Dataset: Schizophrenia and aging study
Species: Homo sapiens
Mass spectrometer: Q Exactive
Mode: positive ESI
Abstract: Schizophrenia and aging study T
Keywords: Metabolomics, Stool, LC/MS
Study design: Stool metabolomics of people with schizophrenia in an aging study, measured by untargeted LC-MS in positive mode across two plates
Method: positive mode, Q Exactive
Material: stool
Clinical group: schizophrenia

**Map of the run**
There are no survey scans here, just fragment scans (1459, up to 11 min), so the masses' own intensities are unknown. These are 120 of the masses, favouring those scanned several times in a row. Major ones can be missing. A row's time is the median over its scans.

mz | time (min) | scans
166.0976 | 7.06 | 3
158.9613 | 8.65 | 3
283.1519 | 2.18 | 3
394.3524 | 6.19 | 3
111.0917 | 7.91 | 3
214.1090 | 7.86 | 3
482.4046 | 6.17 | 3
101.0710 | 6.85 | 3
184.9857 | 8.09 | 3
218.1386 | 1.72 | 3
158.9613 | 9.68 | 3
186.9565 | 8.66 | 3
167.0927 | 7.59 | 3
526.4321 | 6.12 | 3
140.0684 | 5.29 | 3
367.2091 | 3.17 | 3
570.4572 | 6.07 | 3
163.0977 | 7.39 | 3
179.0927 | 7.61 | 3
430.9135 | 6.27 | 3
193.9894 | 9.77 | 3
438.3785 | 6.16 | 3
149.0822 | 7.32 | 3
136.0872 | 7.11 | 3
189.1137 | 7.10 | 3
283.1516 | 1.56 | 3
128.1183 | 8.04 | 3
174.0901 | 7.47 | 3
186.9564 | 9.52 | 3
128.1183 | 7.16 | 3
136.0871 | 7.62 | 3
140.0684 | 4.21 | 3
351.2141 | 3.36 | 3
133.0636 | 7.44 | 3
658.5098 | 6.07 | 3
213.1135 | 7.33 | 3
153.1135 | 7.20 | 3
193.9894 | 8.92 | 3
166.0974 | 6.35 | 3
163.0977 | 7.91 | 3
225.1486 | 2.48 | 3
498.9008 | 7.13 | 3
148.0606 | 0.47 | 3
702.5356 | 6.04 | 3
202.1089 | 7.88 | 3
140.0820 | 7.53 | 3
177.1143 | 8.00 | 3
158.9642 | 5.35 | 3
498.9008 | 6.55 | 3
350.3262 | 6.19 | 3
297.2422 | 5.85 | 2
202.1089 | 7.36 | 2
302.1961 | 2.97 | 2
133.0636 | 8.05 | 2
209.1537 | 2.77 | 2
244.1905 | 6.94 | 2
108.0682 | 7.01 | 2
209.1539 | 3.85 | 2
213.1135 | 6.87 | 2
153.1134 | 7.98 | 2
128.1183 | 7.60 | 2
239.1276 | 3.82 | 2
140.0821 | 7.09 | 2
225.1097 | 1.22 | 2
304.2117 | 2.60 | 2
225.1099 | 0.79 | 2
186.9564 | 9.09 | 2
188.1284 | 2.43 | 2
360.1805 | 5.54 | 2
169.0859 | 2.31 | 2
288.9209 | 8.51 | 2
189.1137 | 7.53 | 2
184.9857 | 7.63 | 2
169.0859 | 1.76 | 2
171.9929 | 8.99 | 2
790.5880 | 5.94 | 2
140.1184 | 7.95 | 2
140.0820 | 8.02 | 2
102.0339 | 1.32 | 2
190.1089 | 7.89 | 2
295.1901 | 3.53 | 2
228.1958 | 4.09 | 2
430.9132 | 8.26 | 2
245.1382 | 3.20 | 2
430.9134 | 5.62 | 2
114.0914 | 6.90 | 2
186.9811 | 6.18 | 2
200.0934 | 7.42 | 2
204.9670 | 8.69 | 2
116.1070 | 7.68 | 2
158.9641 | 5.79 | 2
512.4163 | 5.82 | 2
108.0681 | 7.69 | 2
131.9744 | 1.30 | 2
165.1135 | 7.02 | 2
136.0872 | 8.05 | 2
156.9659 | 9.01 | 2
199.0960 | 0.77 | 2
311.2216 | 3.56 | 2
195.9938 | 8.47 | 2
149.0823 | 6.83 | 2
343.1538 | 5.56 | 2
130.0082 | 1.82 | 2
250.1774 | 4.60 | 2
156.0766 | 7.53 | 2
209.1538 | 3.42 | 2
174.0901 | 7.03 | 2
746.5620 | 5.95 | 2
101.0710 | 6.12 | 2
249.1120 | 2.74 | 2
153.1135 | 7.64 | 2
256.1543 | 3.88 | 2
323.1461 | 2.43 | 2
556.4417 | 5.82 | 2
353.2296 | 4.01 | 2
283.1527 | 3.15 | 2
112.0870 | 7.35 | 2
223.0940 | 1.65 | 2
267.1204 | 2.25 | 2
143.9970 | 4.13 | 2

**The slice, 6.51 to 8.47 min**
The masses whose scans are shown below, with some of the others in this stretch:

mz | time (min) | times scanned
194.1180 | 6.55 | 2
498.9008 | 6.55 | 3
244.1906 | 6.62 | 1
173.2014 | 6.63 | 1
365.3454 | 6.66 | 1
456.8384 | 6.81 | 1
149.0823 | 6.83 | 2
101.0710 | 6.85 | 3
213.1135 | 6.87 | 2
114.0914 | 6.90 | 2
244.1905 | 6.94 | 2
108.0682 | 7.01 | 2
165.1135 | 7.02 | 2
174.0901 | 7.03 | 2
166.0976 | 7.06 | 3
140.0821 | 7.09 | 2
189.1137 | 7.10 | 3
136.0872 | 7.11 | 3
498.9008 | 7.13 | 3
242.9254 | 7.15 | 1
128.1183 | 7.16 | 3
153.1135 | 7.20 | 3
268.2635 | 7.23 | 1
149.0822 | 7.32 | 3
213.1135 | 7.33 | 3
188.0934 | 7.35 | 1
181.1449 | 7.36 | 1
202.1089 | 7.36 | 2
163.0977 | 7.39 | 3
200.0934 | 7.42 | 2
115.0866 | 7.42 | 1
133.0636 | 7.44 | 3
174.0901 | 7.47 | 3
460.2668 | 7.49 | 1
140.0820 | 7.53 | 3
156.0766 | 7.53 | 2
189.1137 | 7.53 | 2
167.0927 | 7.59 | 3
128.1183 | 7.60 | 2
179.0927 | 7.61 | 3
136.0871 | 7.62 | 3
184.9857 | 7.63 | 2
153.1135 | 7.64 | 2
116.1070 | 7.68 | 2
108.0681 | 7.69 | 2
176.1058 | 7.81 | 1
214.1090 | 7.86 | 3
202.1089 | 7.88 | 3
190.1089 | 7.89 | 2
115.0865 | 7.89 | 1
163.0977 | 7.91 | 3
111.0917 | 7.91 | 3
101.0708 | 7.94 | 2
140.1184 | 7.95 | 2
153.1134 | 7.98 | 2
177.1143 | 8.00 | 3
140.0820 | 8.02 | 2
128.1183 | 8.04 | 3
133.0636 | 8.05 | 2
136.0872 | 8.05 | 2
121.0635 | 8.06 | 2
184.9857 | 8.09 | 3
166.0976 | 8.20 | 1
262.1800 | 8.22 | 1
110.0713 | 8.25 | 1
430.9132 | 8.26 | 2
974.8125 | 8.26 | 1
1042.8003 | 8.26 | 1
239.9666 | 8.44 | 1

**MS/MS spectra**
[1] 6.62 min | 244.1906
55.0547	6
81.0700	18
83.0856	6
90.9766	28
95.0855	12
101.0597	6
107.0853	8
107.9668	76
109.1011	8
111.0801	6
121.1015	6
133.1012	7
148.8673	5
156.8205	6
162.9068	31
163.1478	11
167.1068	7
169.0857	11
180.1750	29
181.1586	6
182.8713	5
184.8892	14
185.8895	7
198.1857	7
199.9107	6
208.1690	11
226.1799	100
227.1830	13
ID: Likely formula C13H25NO3 ([M+H]+, ion C13H26NO3+). Likely class: Fatty Acyls.
Possible structures for C13H25NO3 [M+H]+ (probability): 13-amino-13-oxotridecanoic acid, NC(=O)CCCCCCCCCCCC(=O)O (in silico): 0.13; N-Undecanoylglycine, CCCCCCCCCCC(=O)NCC(=O)O: 0.05; none of these: 0.82
Peaks: m/z 55.0547 C4H7+; m/z 81.0700 C6H9+; m/z 83.0856 C6H11+; m/z 95.0855 C7H11+; m/z 101.0597 C5H9O2+; m/z 107.0853 C8H11+; m/z 109.1011 C8H13+; m/z 111.0801 C7H11O+; m/z 121.1015 C9H13+; m/z 133.1012 C10H13+; m/z 163.1478 C12H19+; m/z 167.1068 C10H15O2+; m/z 180.1750 C12H22N+; m/z 181.1586 C12H21O+; m/z 198.1857 C12H24NO+; m/z 208.1690 C13H22NO+; m/z 226.1799 C13H24NO2+

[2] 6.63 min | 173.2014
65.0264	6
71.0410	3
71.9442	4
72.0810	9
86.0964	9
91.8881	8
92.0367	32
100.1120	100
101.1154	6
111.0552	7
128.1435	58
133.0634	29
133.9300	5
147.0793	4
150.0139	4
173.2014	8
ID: Likely formula C10H24N2 ([M+H]+, ion C10H25N2+). Likely class: Organonitrogen compounds.
Peaks: m/z 72.0810 C4H10N+; m/z 86.0964 C5H12N+; m/z 100.1120 C6H14N+; m/z 128.1435 C8H18N+; m/z 173.2014 C10H25N2+ precursor

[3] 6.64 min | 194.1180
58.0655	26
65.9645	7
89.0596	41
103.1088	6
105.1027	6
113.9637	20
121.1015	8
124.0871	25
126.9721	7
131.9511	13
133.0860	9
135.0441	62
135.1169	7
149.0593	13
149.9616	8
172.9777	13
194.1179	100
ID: Composition C11H16NO2+; not identified further.
Possible structures (probability): (3-carboxyphenyl)methyl-trimethylazanium, C[N+](C)(C)Cc1cccc(C(=O)O)c1 as [M]+: 0.22; (4-carboxyphenyl)methyl-trimethylazanium, C[N+](C)(C)Cc1ccc(C(=O)O)cc1 as [M]+: 0.17; 1,3-Benzodioxolylbutanamine, CCC(N)Cc1ccc2c(c1)OCO2 as [M+H]+: 0.11; C[N+](C)(C)CC(=O)c1ccc(O)cc1 as [M]+ (in silico): 0.03; none of these: 0.47
Peaks: m/z 58.0655 C3H8N+; m/z 121.1015 C9H13+; m/z 135.0441 C8H7O2+; m/z 135.1169 C10H15+; m/z 149.0593 C9H9O2+; m/z 194.1179 C11H16NO2+ precursor

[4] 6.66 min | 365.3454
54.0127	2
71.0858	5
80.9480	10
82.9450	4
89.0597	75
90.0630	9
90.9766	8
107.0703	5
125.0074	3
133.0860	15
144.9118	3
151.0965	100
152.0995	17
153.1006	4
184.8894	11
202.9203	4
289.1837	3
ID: Tentatively 2-[2-(2-tetradecoxyethoxy)ethoxy]ethanol, CCCCCCCCCCCCCCOCCOCCOCCO or a related isomer (C20H42O4, [M+NH4]+). Likely class: Organooxygen compounds. What was isolated is the M+1 isotope of that ion.

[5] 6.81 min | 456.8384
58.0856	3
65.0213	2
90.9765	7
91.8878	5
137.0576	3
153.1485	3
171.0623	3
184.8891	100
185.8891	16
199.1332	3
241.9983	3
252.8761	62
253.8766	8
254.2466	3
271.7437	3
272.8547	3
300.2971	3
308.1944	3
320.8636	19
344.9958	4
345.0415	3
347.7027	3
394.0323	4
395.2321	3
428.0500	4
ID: Likely inorganic or metal-containing ion.

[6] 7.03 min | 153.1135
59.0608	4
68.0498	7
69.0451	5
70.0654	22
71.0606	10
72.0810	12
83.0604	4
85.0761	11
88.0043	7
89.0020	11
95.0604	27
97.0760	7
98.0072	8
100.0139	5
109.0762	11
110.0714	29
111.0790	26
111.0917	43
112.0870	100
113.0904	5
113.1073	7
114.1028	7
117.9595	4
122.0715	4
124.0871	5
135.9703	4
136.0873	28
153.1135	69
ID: Composition C7H13N4+; not identified further.
Peaks: m/z 59.0608 C2H7N2+; m/z 68.0498 C4H6N+; m/z 69.0451 C3H5N2+; m/z 70.0654 C4H8N+; m/z 71.0606 C3H7N2+; m/z 72.0810 C4H10N+; m/z 83.0604 C4H7N2+; m/z 85.0761 C4H9N2+; m/z 95.0604 C5H7N2+; m/z 97.0760 C5H9N2+; m/z 109.0762 C6H9N2+; m/z 110.0714 C5H8N3+; m/z 111.0917 C6H11N2+; m/z 112.0870 C5H10N3+; m/z 113.1073 C6H13N2+; m/z 114.1028 C5H12N3+; m/z 122.0715 C6H8N3+; m/z 124.0871 C6H10N3+; m/z 136.0873 C7H10N3+; m/z 153.1135 C7H13N4+ precursor

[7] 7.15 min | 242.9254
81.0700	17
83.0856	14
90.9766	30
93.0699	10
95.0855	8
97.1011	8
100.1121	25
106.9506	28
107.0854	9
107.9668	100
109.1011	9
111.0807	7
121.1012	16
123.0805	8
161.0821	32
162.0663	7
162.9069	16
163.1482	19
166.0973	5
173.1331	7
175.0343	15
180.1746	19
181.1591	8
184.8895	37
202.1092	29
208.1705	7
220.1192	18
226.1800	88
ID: No annotation.

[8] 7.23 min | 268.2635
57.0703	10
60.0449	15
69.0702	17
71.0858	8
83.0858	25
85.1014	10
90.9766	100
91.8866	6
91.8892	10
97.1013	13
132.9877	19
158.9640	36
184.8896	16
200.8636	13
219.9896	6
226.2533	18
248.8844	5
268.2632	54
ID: Tentative composition C17H34NO+. Much of the strong signal is not assigned to this ion.

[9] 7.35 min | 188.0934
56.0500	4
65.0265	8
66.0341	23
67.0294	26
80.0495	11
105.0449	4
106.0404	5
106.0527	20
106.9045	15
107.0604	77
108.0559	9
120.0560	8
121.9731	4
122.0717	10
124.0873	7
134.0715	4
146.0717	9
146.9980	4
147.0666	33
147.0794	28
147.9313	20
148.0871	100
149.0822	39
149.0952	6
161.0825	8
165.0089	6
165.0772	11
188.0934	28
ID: Tentative composition C9H10N5+. This spectrum alone may not be enough to confirm it.
Peaks: m/z 66.0341 C4H4N+; m/z 67.0294 C3H3N2+; m/z 80.0495 C5H6N+; m/z 105.0449 C6H5N2+; m/z 106.0404 C5H4N3+; m/z 106.0527 C6H6N2+•; m/z 107.0604 C6H7N2+; m/z 108.0559 C5H6N3+; m/z 120.0560 C6H6N3+; m/z 122.0717 C6H8N3+; m/z 134.0715 C7H8N3+; m/z 146.0717 C8H8N3+; m/z 147.0666 C7H7N4+; m/z 147.0794 C8H9N3+•; m/z 148.0871 C8H10N3+; m/z 149.0822 C7H9N4+; m/z 161.0825 C8H9N4+; m/z 188.0934 C9H10N5+ precursor

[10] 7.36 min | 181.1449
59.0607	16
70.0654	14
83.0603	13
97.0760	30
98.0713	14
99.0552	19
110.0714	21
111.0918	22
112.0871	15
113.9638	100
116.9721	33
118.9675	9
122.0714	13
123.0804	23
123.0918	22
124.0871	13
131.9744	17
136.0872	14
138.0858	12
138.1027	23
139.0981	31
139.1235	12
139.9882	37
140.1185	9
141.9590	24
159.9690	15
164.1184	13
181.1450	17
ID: Composition C9H17N4+; not identified further. This scan alone may not settle the call.
Peaks: m/z 59.0607 C2H7N2+; m/z 70.0654 C4H8N+; m/z 83.0603 C4H7N2+; m/z 97.0760 C5H9N2+; m/z 98.0713 C4H8N3+; m/z 110.0714 C5H8N3+; m/z 111.0918 C6H11N2+; m/z 112.0871 C5H10N3+; m/z 122.0714 C6H8N3+; m/z 123.0918 C7H11N2+; m/z 124.0871 C6H10N3+; m/z 136.0872 C7H10N3+; m/z 138.1027 C7H12N3+; m/z 139.0981 C6H11N4+; m/z 139.1235 C8H15N2+; m/z 140.1185 C7H14N3+; m/z 164.1184 C9H14N3+; m/z 181.1450 C9H17N4+ precursor

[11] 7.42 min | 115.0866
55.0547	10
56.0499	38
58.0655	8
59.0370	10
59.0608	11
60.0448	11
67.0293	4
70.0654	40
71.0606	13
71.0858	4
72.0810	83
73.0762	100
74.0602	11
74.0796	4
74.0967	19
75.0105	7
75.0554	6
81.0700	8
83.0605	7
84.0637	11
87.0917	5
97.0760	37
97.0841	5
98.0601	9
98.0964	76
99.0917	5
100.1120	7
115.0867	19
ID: Likely formula C5H10N2O ([M+H]+, ion C5H11N2O+).
Peaks: m/z 55.0547 C4H7+; m/z 56.0499 C3H6N+; m/z 58.0655 C3H8N+; m/z 59.0608 C2H7N2+; m/z 60.0448 C2H6NO+; m/z 70.0654 C4H8N+; m/z 71.0606 C3H7N2+; m/z 72.0810 C4H10N+; m/z 73.0762 C3H9N2+; m/z 74.0602 C3H8NO+; m/z 75.0554 C2H7N2O+; m/z 83.0605 C4H7N2+; m/z 87.0917 C4H11N2+; m/z 97.0760 C5H9N2+; m/z 98.0601 C5H8NO+; m/z 115.0867 C5H11N2O+ precursor

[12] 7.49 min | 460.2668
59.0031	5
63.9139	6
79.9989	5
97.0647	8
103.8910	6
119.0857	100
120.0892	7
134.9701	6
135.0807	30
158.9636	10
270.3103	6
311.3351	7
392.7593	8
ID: Low-mass fragments fit 135.0807 C9H11O+, 119.0857 C9H11+, 97.0647 C6H9O+.

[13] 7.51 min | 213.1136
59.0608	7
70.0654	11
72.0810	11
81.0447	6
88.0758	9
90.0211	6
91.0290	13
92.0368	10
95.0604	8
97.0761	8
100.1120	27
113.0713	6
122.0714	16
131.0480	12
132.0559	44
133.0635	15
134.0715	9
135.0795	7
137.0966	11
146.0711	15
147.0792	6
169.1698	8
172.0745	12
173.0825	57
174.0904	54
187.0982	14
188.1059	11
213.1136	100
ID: Tentative composition C12H13N4+.
Peaks: m/z 59.0608 C2H7N2+; m/z 70.0654 C4H8N+; m/z 81.0447 C4H5N2+; m/z 91.0290 C5H3N2+; m/z 92.0368 C5H4N2+•; m/z 95.0604 C5H7N2+; m/z 97.0761 C5H9N2+; m/z 122.0714 C6H8N3+; m/z 131.0480 C7H5N3+•; m/z 132.0559 C7H6N3+; m/z 133.0635 C7H7N3+•; m/z 134.0715 C7H8N3+; m/z 135.0795 C7H9N3+•; m/z 146.0711 C8H8N3+; m/z 147.0792 C8H9N3+•; m/z 172.0745 C9H8N4+•; m/z 173.0825 C9H9N4+; m/z 174.0904 C9H10N4+•; m/z 187.0982 C10H11N4+; m/z 188.1059 C10H12N4+•; m/z 213.1136 C12H13N4+ precursor

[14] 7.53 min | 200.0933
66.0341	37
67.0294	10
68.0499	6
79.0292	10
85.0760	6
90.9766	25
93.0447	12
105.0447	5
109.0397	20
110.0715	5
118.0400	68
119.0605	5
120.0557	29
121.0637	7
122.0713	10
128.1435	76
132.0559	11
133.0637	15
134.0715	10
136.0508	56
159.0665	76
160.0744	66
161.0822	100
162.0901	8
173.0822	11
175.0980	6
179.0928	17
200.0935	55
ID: Tentative composition C10H10N5+. This spectrum alone may not be enough to confirm it.
Peaks: m/z 66.0341 C4H4N+; m/z 67.0294 C3H3N2+; m/z 68.0499 C4H6N+; m/z 79.0292 C4H3N2+; m/z 93.0447 C5H5N2+; m/z 105.0447 C6H5N2+; m/z 118.0400 C6H4N3+; m/z 119.0605 C7H7N2+; m/z 120.0557 C6H6N3+; m/z 122.0713 C6H8N3+; m/z 132.0559 C7H6N3+; m/z 133.0637 C7H7N3+•; m/z 134.0715 C7H8N3+; m/z 159.0665 C8H7N4+; m/z 160.0744 C8H8N4+•; m/z 161.0822 C8H9N4+; m/z 173.0822 C9H9N4+; m/z 200.0935 C10H10N5+ precursor

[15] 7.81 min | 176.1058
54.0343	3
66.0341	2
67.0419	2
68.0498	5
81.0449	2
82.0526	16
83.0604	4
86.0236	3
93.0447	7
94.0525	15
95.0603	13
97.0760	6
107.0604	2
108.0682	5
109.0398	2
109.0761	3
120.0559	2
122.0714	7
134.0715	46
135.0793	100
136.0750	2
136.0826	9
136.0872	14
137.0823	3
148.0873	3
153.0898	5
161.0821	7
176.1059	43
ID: Low-mass fragments fit 161.0821 C8H9N4+, 136.0872 C7H10N3+, 134.0715 C7H8N3+, 122.0714 C6H8N3+, 68.0498 C4H6N+.

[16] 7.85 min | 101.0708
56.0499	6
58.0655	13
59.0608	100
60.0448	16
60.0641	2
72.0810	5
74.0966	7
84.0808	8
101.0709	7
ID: Likely formula C4H8N2O ([M+H]+, ion C4H9N2O+).
Peaks: m/z 56.0499 C3H6N+; m/z 58.0655 C3H8N+; m/z 59.0608 C2H7N2+; m/z 60.0448 C2H6NO+; m/z 101.0709 C4H9N2O+ precursor

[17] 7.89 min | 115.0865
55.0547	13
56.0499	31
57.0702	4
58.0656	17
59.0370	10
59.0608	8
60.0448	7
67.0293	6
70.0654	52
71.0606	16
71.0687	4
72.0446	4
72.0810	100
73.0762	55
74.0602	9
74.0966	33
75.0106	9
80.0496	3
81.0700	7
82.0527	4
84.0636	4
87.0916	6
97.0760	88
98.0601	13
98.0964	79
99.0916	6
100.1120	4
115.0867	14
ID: Likely formula C5H10N2O ([M+H]+, ion C5H11N2O+).
Peaks: m/z 55.0547 C4H7+; m/z 56.0499 C3H6N+; m/z 58.0656 C3H8N+; m/z 59.0608 C2H7N2+; m/z 60.0448 C2H6NO+; m/z 67.0293 C3H3N2+; m/z 70.0654 C4H8N+; m/z 71.0606 C3H7N2+; m/z 72.0446 C3H6NO+; m/z 72.0810 C4H10N+; m/z 73.0762 C3H9N2+; m/z 74.0602 C3H8NO+; m/z 87.0916 C4H11N2+; m/z 97.0760 C5H9N2+; m/z 98.0601 C5H8NO+; m/z 115.0867 C5H11N2O+ precursor

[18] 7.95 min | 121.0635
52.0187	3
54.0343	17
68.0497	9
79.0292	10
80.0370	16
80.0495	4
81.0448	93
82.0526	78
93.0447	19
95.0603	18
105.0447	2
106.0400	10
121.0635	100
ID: Low-mass fragments fit 106.0400 C5H4N3+, 93.0447 C5H5N2+, 81.0448 C4H5N2+, 79.0292 C4H3N2+, 54.0343 C3H4N+.

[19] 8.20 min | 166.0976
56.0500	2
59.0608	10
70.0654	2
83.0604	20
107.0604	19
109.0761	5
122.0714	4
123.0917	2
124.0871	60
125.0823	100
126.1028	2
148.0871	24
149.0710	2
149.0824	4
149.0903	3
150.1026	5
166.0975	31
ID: Likely formula C8H11N3O ([M+H]+, ion C8H12N3O+).
Possible structures for C8H11N3O [M+H]+ (probability): N-(2,5-dimethylpyrimidin-4-yl)acetamide, CC(=O)Nc1nc(C)ncc1C (in silico): 0.09; CC(=O)Nc1cnc(C)nc1C (in silico): 0.04; CC(=O)Nc1nc(C)cnc1C (in silico): 0.04; none of these: 0.83
Peaks: m/z 59.0608 C2H7N2+; m/z 83.0604 C4H7N2+; m/z 107.0604 C6H7N2+; m/z 109.0761 C6H9N2+; m/z 124.0871 C6H10N3+; m/z 148.0871 C8H10N3+; m/z 166.0975 C8H12N3O+ precursor

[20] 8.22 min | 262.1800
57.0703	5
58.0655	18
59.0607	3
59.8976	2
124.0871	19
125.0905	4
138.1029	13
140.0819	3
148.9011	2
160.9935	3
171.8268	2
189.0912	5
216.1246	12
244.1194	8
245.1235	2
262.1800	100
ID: Composition C16H24NO2+; not identified further. This scan alone may not settle the call.

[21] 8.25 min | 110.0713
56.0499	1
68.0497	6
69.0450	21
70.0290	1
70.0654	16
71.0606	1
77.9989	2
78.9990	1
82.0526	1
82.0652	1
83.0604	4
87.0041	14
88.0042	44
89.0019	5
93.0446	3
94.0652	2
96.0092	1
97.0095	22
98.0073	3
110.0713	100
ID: Composition C5H8N3+; not identified further. This scan alone may not settle the call.

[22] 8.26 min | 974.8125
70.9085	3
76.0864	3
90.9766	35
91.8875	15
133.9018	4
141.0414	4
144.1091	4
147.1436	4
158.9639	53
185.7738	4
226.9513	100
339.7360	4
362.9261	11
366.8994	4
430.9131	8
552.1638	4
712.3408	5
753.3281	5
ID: Likely salt cluster ion.

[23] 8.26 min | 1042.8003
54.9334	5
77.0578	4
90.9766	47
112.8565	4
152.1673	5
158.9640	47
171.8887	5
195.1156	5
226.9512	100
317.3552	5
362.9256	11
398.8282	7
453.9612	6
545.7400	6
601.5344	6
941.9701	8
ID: Likely salt cluster ion.

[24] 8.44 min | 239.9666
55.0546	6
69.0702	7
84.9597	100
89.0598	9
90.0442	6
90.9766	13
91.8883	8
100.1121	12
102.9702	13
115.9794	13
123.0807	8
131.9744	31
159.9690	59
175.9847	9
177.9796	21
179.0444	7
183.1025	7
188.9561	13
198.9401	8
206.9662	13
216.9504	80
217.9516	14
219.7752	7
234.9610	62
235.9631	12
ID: Likely inorganic or metal-containing ion.

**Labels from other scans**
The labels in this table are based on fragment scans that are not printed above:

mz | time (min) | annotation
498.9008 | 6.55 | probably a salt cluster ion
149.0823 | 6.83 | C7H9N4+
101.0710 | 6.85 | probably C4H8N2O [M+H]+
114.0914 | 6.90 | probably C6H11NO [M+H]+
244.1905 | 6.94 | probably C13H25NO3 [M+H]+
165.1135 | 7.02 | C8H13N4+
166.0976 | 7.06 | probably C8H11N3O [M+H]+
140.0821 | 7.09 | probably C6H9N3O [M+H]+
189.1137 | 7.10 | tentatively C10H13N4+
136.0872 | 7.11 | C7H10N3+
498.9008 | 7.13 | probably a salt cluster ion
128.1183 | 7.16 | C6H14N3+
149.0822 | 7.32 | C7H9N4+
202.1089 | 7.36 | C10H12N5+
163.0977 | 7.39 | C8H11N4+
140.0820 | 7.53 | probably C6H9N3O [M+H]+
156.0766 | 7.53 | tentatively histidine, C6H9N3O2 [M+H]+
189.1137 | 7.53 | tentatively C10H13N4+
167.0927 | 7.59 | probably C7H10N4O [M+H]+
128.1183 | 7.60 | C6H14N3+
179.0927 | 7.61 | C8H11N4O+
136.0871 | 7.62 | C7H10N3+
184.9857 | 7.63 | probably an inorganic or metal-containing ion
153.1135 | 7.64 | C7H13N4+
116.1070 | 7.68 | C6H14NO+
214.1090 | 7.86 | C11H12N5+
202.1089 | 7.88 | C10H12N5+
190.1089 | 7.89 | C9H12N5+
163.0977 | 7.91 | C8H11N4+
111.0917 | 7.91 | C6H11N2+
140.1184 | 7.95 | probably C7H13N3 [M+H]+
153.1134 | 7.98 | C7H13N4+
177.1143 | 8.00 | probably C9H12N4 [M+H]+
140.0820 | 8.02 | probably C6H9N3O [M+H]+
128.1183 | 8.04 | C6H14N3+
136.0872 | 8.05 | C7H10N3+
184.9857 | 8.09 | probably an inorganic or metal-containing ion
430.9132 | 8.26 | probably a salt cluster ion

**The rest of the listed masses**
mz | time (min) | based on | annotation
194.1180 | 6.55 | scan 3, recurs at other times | C11H16NO2+ (perhaps background, or a peak's tail)
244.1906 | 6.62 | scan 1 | probably C13H25NO3 [M+H]+
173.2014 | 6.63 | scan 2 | probably C10H24N2 [M+H]+
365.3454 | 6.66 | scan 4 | perhaps an isotope peak of C20H46NO4+
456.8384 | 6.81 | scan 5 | probably an inorganic or metal-containing ion
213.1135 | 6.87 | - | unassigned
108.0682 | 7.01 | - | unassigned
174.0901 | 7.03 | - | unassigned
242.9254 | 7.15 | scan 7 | unassigned
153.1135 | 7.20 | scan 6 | C7H13N4+
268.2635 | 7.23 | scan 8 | tentatively C17H34NO+ (the spectrum may be mixed)
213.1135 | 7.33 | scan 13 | tentatively C12H13N4+
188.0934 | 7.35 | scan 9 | tentatively C9H10N5+
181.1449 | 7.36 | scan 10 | probably C9H17N4+
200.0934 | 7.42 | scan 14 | tentatively C10H10N5+
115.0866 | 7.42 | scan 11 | probably C5H10N2O [M+H]+
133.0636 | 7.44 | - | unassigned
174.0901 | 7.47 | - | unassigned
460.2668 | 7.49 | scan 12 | unassigned
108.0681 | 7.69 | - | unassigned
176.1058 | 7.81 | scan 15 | unassigned
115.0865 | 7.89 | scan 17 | probably C5H10N2O [M+H]+
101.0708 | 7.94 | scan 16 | probably C4H8N2O [M+H]+
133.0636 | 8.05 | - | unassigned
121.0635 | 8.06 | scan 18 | unassigned
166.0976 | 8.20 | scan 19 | probably C8H11N3O [M+H]+
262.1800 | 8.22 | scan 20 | probably C16H24NO2+
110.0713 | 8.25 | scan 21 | probably C5H8N3+
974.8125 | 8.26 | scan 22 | probably a salt cluster ion
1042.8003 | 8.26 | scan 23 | probably a salt cluster ion
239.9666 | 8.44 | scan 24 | probably an inorganic or metal-containing ion